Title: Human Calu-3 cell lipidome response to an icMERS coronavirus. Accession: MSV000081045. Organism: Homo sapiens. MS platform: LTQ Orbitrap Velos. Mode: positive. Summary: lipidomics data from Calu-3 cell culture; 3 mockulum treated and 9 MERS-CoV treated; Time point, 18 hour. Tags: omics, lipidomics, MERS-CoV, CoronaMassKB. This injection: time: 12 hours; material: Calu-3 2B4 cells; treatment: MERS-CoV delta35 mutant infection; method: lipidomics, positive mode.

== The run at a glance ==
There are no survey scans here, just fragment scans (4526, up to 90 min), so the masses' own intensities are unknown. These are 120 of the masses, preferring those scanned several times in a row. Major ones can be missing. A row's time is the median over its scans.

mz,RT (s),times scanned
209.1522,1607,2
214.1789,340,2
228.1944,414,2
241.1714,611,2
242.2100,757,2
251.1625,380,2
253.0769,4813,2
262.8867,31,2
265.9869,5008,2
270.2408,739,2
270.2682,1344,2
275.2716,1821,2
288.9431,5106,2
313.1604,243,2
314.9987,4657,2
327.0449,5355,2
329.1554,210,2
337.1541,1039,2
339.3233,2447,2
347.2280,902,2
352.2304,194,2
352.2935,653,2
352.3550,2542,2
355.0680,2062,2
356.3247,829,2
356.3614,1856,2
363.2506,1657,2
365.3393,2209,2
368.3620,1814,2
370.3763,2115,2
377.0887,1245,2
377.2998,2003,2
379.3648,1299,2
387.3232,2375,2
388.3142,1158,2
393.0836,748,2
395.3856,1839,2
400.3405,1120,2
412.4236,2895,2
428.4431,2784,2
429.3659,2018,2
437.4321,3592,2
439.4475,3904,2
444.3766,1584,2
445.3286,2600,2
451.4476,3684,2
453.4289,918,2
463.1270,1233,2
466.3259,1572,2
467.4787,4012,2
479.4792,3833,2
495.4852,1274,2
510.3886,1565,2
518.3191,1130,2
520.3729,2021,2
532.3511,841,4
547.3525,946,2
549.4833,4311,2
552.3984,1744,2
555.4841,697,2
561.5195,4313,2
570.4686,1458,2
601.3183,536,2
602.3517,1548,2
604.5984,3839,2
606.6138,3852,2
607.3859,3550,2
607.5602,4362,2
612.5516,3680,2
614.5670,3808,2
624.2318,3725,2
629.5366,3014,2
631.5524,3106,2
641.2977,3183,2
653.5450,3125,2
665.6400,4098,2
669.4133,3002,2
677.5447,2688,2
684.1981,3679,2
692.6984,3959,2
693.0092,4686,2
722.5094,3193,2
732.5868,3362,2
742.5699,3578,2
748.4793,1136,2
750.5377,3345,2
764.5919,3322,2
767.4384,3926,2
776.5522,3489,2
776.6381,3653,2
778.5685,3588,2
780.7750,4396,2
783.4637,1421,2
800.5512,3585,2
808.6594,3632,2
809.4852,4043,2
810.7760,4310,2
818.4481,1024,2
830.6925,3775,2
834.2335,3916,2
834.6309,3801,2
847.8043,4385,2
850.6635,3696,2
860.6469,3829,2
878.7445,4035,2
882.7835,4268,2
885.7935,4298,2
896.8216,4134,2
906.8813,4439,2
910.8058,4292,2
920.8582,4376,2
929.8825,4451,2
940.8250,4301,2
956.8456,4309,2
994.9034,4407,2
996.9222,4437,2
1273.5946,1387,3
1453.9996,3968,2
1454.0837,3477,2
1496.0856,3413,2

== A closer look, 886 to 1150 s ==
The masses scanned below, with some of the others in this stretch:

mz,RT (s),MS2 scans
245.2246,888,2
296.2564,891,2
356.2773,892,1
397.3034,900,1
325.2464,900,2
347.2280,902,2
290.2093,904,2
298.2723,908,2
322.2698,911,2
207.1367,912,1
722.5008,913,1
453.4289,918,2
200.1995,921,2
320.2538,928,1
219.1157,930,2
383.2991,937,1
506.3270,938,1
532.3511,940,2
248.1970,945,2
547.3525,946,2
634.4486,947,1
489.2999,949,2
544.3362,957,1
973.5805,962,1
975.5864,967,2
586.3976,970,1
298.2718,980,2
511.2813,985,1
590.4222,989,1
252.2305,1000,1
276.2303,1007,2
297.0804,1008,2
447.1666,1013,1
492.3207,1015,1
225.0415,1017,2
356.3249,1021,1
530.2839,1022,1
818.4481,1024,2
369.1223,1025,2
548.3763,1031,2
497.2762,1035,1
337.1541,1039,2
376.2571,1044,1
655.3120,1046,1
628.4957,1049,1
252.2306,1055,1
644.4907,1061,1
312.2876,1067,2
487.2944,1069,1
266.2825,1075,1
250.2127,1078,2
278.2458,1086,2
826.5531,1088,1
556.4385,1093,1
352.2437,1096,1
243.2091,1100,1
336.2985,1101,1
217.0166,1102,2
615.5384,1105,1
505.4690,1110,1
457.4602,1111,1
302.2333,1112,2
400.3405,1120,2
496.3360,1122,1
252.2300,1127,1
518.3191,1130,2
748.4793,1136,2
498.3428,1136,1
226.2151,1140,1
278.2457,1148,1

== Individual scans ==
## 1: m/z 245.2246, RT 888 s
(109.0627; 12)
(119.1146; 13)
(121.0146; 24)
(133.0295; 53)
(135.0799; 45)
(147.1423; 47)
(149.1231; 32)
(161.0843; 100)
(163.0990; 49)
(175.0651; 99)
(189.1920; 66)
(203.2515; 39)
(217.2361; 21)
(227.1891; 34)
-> Composition C18H29+; not identified further. A better scan would help confirm this. Much of the strong signal is not assigned to this ion.

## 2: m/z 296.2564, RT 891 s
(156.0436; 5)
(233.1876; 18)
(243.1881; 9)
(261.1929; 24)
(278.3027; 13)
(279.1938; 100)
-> Composition C18H34NO2+; not identified further. A better scan would help confirm this. Much of the strong signal is not assigned to this ion.

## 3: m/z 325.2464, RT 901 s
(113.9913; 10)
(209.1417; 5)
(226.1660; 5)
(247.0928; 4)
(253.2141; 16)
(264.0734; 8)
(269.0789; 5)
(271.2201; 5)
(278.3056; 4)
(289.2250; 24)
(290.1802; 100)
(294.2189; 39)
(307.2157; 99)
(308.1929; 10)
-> Ion formula probably C18H33N2O3+. Another ion of the same compound would help confirm this.

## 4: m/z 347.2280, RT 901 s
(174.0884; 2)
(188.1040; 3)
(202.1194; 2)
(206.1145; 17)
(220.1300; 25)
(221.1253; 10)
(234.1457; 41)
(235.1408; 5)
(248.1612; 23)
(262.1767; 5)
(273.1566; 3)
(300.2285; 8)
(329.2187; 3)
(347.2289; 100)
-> Ion formula probably C18H32N2NaO3+.
Fragment ions:
- 174.0884 = C9H13NNaO+
- 188.1040 = C10H15NNaO+
- 202.1194 = C11H17NNaO+
- 206.1145 = C10H17NNaO2+
- 220.1300 = C11H19NNaO2+
- 221.1253 = C10H18N2NaO2+
- 234.1457 = C12H21NNaO2+
- 235.1408 = C11H20N2NaO2+
- 248.1612 = C13H23NNaO2+ loss of C5H9NO
- 262.1767 = C14H25NNaO2+ loss of C4H7NO
- 273.1566 = C14H22N2NaO2+ loss of C4H10O
- 329.2187 = C18H30N2NaO2+ loss of H2O
- 347.2289 = precursor

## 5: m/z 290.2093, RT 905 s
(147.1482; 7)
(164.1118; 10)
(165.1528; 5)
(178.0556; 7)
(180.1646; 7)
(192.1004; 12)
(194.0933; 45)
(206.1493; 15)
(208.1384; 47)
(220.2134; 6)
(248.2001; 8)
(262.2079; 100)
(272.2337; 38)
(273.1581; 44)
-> Ion formula probably C18H28NO2+. Much of the strong signal is not assigned to this ion.

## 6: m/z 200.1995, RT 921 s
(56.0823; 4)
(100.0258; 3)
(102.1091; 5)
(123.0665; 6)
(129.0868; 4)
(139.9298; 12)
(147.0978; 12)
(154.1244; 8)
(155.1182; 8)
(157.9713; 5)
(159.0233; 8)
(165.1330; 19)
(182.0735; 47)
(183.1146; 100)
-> Ion formula probably C12H26NO+. Much of the strong signal is not assigned to this ion.

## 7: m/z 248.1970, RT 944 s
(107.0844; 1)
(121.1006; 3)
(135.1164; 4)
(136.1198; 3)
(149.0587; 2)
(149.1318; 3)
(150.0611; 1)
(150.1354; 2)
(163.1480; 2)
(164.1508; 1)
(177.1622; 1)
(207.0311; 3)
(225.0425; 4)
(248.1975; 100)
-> Composition C14H27NNaO+; not identified further. Another ion of the same compound would help confirm this.

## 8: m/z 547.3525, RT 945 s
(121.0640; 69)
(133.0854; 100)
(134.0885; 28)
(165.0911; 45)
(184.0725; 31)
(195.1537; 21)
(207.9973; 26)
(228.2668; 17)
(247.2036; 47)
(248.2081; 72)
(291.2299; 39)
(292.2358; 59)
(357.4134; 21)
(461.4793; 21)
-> Small ions: 165.0911 C10H13O2+, 133.0854 C6H13O3+, 121.0640 C8H9O+.

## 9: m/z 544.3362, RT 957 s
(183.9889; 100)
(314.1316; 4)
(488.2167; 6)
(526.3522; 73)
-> Ion formula probably C28H51NO7P+. A better scan would help confirm this.

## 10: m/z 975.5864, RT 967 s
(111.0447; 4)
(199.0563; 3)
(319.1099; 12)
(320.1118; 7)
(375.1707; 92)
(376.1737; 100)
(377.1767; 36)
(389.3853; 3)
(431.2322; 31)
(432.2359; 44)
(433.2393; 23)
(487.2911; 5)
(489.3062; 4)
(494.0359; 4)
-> Ion formula probably C58H87O8P2+. The selected precursor is its M+2 isotope peak.

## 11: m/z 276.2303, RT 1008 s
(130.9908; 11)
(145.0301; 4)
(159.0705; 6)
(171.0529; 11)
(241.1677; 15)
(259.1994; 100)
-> Ion formula probably C18H30NO+. A better scan would help confirm this. Much of the strong signal is not assigned to this ion.

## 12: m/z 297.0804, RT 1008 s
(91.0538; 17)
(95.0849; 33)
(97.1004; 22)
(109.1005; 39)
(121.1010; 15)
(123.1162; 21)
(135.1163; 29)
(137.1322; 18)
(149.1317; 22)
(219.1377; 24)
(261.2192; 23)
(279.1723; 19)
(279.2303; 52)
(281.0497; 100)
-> Small ions: 135.1163 C10H15+, 123.1162 C9H15+, 121.1010 C9H13+, 109.1005 C8H13+, 95.0849 C7H11+, 91.0538 C7H7+.

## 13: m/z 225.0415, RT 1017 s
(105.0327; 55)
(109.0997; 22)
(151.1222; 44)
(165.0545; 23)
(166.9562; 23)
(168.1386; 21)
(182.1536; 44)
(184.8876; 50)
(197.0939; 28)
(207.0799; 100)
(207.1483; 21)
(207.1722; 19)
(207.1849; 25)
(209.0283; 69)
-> Unassigned.

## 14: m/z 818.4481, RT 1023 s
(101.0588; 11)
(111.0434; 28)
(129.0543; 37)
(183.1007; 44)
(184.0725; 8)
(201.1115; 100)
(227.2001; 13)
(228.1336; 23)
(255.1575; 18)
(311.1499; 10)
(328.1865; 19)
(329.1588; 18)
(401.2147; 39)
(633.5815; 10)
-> [M+NH4]+ of C40H64O16; best candidate, uncertain: O=C1CCCCC(=O)OCCCCOC(=O)CCCCC(=O)OCCCCOC(=O)CCCCC(=O)OCCCCOC(=O)CCCCC(=O)OCCCCO1.
Chance of each structure for C40H64O16 [M+NH4]+:
- O=C1CCCCC(=O)OCCCCOC(=O)CCCCC(=O)OCCCCOC(=O)CCCCC(=O)OCCCCOC(=O)CCCCC(=O)OCCCCO1, p=0.57
- not listed, p=0.43
Fragment ions:
- 101.0588 = C5H9O2+
- 111.0434 = C6H7O2+
- 129.0543 = C6H9O3+
- 183.1007 = C10H15O3+
- 201.1115 = C10H17O4+
- 227.2001 = C14H27O2+
- 255.1575 = C14H23O4+
- 311.1499 = C19H21NO3+•
- 328.1865 = C17H28O6+•
- 329.1588 = C16H25O7+
- 401.2147 = C20H33O8+

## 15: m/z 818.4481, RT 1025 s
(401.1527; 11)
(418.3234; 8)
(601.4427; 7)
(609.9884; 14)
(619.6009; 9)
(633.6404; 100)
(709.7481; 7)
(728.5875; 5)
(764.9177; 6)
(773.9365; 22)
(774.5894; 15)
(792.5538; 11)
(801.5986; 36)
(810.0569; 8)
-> Ion formula probably C40H68NO16+. A better scan would help confirm this. Much of the strong signal is not assigned to this ion.

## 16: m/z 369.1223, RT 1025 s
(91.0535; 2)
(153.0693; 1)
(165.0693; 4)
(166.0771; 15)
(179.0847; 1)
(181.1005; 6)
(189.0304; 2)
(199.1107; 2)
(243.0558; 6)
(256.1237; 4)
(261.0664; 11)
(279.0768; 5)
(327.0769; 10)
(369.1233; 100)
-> Likely formula C21H21O4P ([M+H]+, ion C21H22O4P+).
Fragment ions:
- 91.0535 = C7H7+
- 153.0693 = C12H9+
- 165.0693 = C13H9+
- 166.0771 = C13H10+•
- 179.0847 = C14H11+
- 181.1005 = C14H13+
- 189.0304 = C7H10O4P+
- 199.1107 = C14H15O+
- 256.1237 = C20H16+•
- 261.0664 = C14H14O3P+
- 279.0768 = C14H16O4P+ loss of C7H6
- 327.0769 = C18H16O4P+ loss of C3H6
- 369.1233 = precursor

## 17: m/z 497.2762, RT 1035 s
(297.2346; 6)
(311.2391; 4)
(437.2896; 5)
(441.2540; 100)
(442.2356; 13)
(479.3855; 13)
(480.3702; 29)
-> [M+Na]+ of C28H43O4P; best candidate, uncertain: bis(2,4-ditert-butylphenyl) hydrogen phosphate, CC(C)(C)c1ccc(OP(=O)(O)Oc2ccc(C(C)(C)C)cc2C(C)(C)C)c(C(C)(C)C)c1. Class: Organic phosphoric acids and derivatives. Another ion of the same compound would help confirm this.
Fragment ions:
- 441.2540 = C27H38O3P+

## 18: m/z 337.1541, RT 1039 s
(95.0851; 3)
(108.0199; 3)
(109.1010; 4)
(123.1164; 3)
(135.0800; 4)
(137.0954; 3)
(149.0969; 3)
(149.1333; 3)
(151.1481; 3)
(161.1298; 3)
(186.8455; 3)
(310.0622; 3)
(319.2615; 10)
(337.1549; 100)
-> Small ions: 151.1481 C11H19+, 137.0954 C9H13O+, 135.0800 C9H11O+, 123.1164 C9H15+, 109.1010 C8H13+, 95.0851 C7H11+.

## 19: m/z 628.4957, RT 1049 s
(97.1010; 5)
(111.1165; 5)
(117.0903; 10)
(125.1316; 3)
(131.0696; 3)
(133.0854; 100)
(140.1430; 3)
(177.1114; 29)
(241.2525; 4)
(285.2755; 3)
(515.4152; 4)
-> Likely formula C32H66O10 ([M+NH4]+, ion C32H70NO10+). Class: Organooxygen compounds.
Chance of each structure for C32H66O10 [M+NH4]+:
- CCCCCCCCCCCCCCOCCOCCOCCOCCOCCOCCOCCOCCOCCO, p=0.30
- not listed, p=0.70
Fragment ions:
- 97.1010 = C7H13+
- 111.1165 = C8H15+
- 117.0903 = C6H13O2+
- 133.0854 = C6H13O3+
- 177.1114 = C8H17O4+

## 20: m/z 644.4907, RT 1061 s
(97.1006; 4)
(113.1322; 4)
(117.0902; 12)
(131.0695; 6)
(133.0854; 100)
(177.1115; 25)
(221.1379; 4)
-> [M+NH4]+ of C32H66O11; a weak lead is CCCCCCCCCCCCOCCOCCOCCOCCOCCOCCOCCOCCOCCOCCO or something close to it. Class: Organooxygen compounds.
Fragment ions:
- 117.0902 = C6H13O2+
- 131.0695 = C6H11O3+
- 133.0854 = C6H13O3+
- 177.1115 = C8H17O4+
- 221.1379 = C10H21O5+

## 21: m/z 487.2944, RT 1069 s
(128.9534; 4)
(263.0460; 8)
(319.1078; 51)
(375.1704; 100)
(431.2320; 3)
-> [M+H]+ of C29H43O4P; best candidate, uncertain: CC(C)(C)c1cc2c(c(C(C)(C)C)c1)OP(=O)(O)Oc1c(cc(C(C)(C)C)cc1C(C)(C)C)C2.
Chance of each structure for C29H43O4P [M+H]+:
- CC(C)(C)c1cc2c(c(C(C)(C)C)c1)OP(=O)(O)Oc1c(cc(C(C)(C)C)cc1C(C)(C)C)C2, p=0.53
- CC(C)(C)c1ccc2c(C(C)(C)C)c1Cc1c(C(C)(C)C)ccc(c1C(C)(C)C)OP(=O)(O)O2, p=0.04
- COP1(=O)Oc2c(cc(C(C)(C)C)cc2C(C)(C)C)-c2cc(C(C)(C)C)cc(C(C)(C)C)c2O1, p=0.04
- CC(C)(C)c1cc2c(c(C(C)(C)C)c1)Cc1c(cc(C(C)(C)C)cc1C(C)(C)C)OP(=O)(O)O2, p=0.04
- not listed, p=0.35
Fragment ions:
- 263.0460 = C13H12O4P+
- 319.1078 = C17H20O4P+
- 375.1704 = C21H28O4P+

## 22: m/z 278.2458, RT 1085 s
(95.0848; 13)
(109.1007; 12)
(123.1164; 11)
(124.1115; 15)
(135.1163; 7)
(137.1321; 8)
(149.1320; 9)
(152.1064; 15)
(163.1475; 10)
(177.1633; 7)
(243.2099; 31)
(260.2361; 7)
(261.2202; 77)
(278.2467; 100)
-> A weak lead: FA 18:3 amide, C18H31NO, [M+H]+.
Fragment ions:
- 95.0848 = C7H11+
- 109.1007 = C8H13+
- 123.1164 = C9H15+
- 124.1115 = C8H14N+
- 135.1163 = C10H15+
- 137.1321 = C10H17+
- 149.1320 = C11H17+
- 152.1064 = C9H14NO+
- 163.1475 = C12H19+
- 177.1633 = C13H21+
- 243.2099 = C18H27+ loss of H2O + NH3
- 260.2361 = C18H30N+ loss of H2O
- 261.2202 = C18H29O+ loss of NH3
- 278.2467 = precursor

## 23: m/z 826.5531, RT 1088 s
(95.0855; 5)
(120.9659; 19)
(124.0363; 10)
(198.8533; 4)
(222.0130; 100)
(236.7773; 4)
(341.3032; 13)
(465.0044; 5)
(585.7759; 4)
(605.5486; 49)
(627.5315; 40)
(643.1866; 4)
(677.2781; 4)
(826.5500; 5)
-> Ion formula probably C43H82NNaO10P+.
Chance of each structure for C43H82NO10P [M+Na]+:
- CCCCCCCCC=CCCCCCCCC(=O)OC(COC(=O)CCCCCCCCCCCCCCCCC)COP(=O)(O)OCCNCC(=O)O, p=0.07
- PT(18:0/18:1(9Z)), CCCCCCCCC=CCCCCCCCC(=O)OC(COC(=O)CCCCCCCCCCCCCCCCC)COP(=O)(O)OC(C)C(N)C(=O)O, p=0.06
- not listed, p=0.87
Fragment ions:
- 95.0855 = C7H11+
- 124.0363 = C4H7NNaO2+
- 222.0130 = C4H10NNaO6P+
- 341.3032 = C21H41O3+
- 605.5486 = C39H73O4+
- 826.5500 = precursor

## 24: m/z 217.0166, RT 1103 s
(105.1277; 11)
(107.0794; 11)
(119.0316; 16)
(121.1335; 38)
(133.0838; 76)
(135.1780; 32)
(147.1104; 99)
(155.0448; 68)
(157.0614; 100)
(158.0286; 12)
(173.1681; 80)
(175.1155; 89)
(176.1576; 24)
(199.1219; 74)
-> Small ions: 155.0448 C6H7N2O3+.

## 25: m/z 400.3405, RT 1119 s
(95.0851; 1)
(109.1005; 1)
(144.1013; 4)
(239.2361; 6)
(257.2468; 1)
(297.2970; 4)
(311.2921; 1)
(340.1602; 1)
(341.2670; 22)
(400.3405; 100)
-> Composition C23H46NO4+; not identified further. Class: Fatty Acyls.
Fragment ions:
- 95.0851 = C7H11+
- 144.1013 = C7H14NO2+
- 239.2361 = C16H31O+
- 257.2468 = C16H33O2+
- 341.2670 = C20H37O4+ loss of C3H9N
- 400.3405 = precursor

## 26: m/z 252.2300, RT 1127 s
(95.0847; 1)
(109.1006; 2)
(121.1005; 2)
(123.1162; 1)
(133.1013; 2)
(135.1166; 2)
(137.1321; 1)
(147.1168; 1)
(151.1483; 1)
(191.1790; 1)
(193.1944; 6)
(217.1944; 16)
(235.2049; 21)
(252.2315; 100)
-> Composition C16H30NO+; not identified further. Class: Fatty Acyls.
Fragment ions:
- 95.0847 = C7H11+
- 109.1006 = C8H13+
- 121.1005 = C9H13+
- 123.1162 = C9H15+
- 133.1013 = C10H13+
- 135.1166 = C10H15+
- 137.1321 = C10H17+
- 151.1483 = C11H19+
- 191.1790 = C14H23+ loss of C2H7NO
- 193.1944 = C14H25+ loss of C2H5NO
- 217.1944 = C16H25+ loss of H2O + NH3
- 235.2049 = C16H27O+ loss of NH3
- 252.2315 = precursor

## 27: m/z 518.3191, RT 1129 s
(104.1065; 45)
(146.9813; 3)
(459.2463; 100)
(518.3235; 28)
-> Probably LPC 16:0, C24H50NO7P, as [M+Na]+.
Fragment ions:
- 104.1065 = C5H14NO+
- 459.2463 = C21H41NaO7P+ loss of C3H9N
- 518.3235 = precursor

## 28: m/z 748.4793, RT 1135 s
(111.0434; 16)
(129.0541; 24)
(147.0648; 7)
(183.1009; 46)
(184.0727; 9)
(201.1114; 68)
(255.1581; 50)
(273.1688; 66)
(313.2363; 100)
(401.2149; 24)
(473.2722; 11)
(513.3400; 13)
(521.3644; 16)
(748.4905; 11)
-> Likely formula C38H66O13 ([M+NH4]+, ion C38H70NO13+).
Fragment ions:
- 111.0434 = C6H7O2+
- 129.0541 = C6H9O3+
- 147.0648 = C6H11O4+
- 183.1009 = C10H15O3+
- 201.1114 = C10H17O4+
- 255.1581 = C14H23O4+
- 273.1688 = C14H25O5+
- 313.2363 = C18H33O4+
- 401.2149 = C20H33O8+
- 473.2722 = C24H41O9+
- 513.3400 = C28H49O8+
- 748.4905 = precursor

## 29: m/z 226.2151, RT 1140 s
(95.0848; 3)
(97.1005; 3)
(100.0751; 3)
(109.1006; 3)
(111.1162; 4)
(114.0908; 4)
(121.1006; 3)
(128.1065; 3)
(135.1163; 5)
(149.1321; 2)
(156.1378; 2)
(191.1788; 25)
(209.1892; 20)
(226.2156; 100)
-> Composition C14H28NO+; not identified further.
Fragment ions:
- 95.0848 = C7H11+
- 97.1005 = C7H13+
- 100.0751 = C5H10NO+
- 109.1006 = C8H13+
- 111.1162 = C8H15+
- 114.0908 = C6H12NO+
- 121.1006 = C9H13+
- 128.1065 = C7H14NO+ loss of C7H14
- 149.1321 = C11H17+
- 156.1378 = C9H18NO+ loss of C5H10
- 191.1788 = C14H23+ loss of H2O + NH3
- 209.1892 = C14H25O+ loss of NH3
- 226.2156 = precursor

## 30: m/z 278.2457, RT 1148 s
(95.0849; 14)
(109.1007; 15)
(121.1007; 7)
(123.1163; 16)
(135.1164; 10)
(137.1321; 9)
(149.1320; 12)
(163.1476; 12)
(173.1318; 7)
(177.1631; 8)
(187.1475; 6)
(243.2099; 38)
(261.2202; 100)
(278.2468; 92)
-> Composition C18H32NO+; not identified further.
Fragment ions:
- 95.0849 = C7H11+
- 109.1007 = C8H13+
- 121.1007 = C9H13+
- 123.1163 = C9H15+
- 135.1164 = C10H15+
- 137.1321 = C10H17+
- 149.1320 = C11H17+
- 163.1476 = C12H19+
- 177.1631 = C13H21+
- 243.2099 = C18H27+ loss of H2O + NH3
- 261.2202 = C18H29O+ loss of NH3
- 278.2468 = precursor

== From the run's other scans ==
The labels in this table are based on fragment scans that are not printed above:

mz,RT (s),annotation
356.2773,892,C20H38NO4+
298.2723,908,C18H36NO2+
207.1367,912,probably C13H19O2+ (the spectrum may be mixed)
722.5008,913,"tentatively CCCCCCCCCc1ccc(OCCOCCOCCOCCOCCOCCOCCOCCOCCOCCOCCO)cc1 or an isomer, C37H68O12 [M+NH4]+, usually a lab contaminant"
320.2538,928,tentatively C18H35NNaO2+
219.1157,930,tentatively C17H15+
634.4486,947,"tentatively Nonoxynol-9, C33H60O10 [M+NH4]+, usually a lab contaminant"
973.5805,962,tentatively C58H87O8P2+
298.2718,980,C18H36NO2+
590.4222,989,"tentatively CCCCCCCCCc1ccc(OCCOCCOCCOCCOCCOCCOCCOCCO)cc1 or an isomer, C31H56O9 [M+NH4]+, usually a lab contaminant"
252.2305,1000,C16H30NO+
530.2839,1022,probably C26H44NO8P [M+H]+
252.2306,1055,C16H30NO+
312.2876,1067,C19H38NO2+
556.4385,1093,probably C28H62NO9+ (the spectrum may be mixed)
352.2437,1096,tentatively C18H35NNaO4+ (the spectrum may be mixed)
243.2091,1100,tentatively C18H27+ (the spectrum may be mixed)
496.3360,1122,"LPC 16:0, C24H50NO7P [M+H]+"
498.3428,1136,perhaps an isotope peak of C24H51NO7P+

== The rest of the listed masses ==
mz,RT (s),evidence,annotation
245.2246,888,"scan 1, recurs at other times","probably C18H29+ (the spectrum may be mixed) (perhaps background, or a peak's tail)"
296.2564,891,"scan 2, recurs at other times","probably C18H34NO2+ (the spectrum may be mixed) (perhaps background, or a peak's tail)"
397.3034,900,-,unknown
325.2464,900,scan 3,tentatively C18H33N2O3+
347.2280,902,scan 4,tentatively C18H32N2NaO3+
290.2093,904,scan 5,tentatively C18H28NO2+ (the spectrum may be mixed)
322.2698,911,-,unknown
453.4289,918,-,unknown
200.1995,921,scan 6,tentatively C12H26NO+ (the spectrum may be mixed)
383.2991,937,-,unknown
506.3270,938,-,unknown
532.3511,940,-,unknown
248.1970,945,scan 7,probably C14H27NNaO+
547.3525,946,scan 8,unknown
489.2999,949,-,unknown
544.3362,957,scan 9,tentatively C28H51NO7P+
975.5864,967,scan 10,perhaps an isotope peak of C58H87O8P2+
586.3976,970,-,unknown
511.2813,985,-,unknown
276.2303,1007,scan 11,tentatively C18H30NO+ (the spectrum may be mixed)
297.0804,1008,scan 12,unknown
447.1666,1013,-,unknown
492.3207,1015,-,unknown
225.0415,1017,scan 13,unknown
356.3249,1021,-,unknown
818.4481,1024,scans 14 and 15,"tentatively O=C1CCCCC(=O)OCCCCOC(=O)CCCCC(=O)OCCCCOC(=O)CCCCC(=O)OCCCCOC(=O)CCCCC(=O)OCCCCO1, C40H64O16 [M+NH4]+, usually a lab contaminant"
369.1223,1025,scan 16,probably C21H21O4P [M+H]+
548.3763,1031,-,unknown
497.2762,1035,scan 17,"tentatively bis(2,4-ditert-butylphenyl) hydrogen phosphate, C28H43O4P [M+Na]+, usually a lab contaminant"
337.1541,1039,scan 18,unknown
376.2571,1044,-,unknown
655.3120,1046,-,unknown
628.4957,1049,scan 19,probably C32H66O10 [M+NH4]+
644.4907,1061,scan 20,"tentatively CCCCCCCCCCCCOCCOCCOCCOCCOCCOCCOCCOCCOCCOCCO or an isomer, C32H66O11 [M+NH4]+, usually a lab contaminant"
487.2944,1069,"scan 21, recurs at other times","tentatively CC(C)(C)c1cc2c(c(C(C)(C)C)c1)OP(=O)(O)Oc1c(cc(C(C)(C)C)cc1C(C)(C)C)C2, C29H43O4P [M+H]+, usually a lab contaminant (perhaps background, or a peak's tail)"
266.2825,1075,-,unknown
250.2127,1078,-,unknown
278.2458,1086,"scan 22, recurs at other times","tentatively FA 18:3 amide, C18H31NO [M+H]+ (perhaps background, or a peak's tail)"
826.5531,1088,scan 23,tentatively C43H82NNaO10P+
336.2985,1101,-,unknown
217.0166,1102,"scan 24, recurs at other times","unknown (perhaps background, or a peak's tail)"
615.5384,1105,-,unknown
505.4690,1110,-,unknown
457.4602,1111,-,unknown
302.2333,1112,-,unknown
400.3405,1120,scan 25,C23H46NO4+
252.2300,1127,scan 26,C16H30NO+
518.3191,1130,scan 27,"likely LPC 16:0, C24H50NO7P [M+Na]+"
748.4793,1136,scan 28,probably C38H66O13 [M+NH4]+
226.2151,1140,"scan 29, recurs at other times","C14H28NO+ (perhaps background, or a peak's tail)"
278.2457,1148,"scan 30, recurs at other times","C18H32NO+ (perhaps background, or a peak's tail)"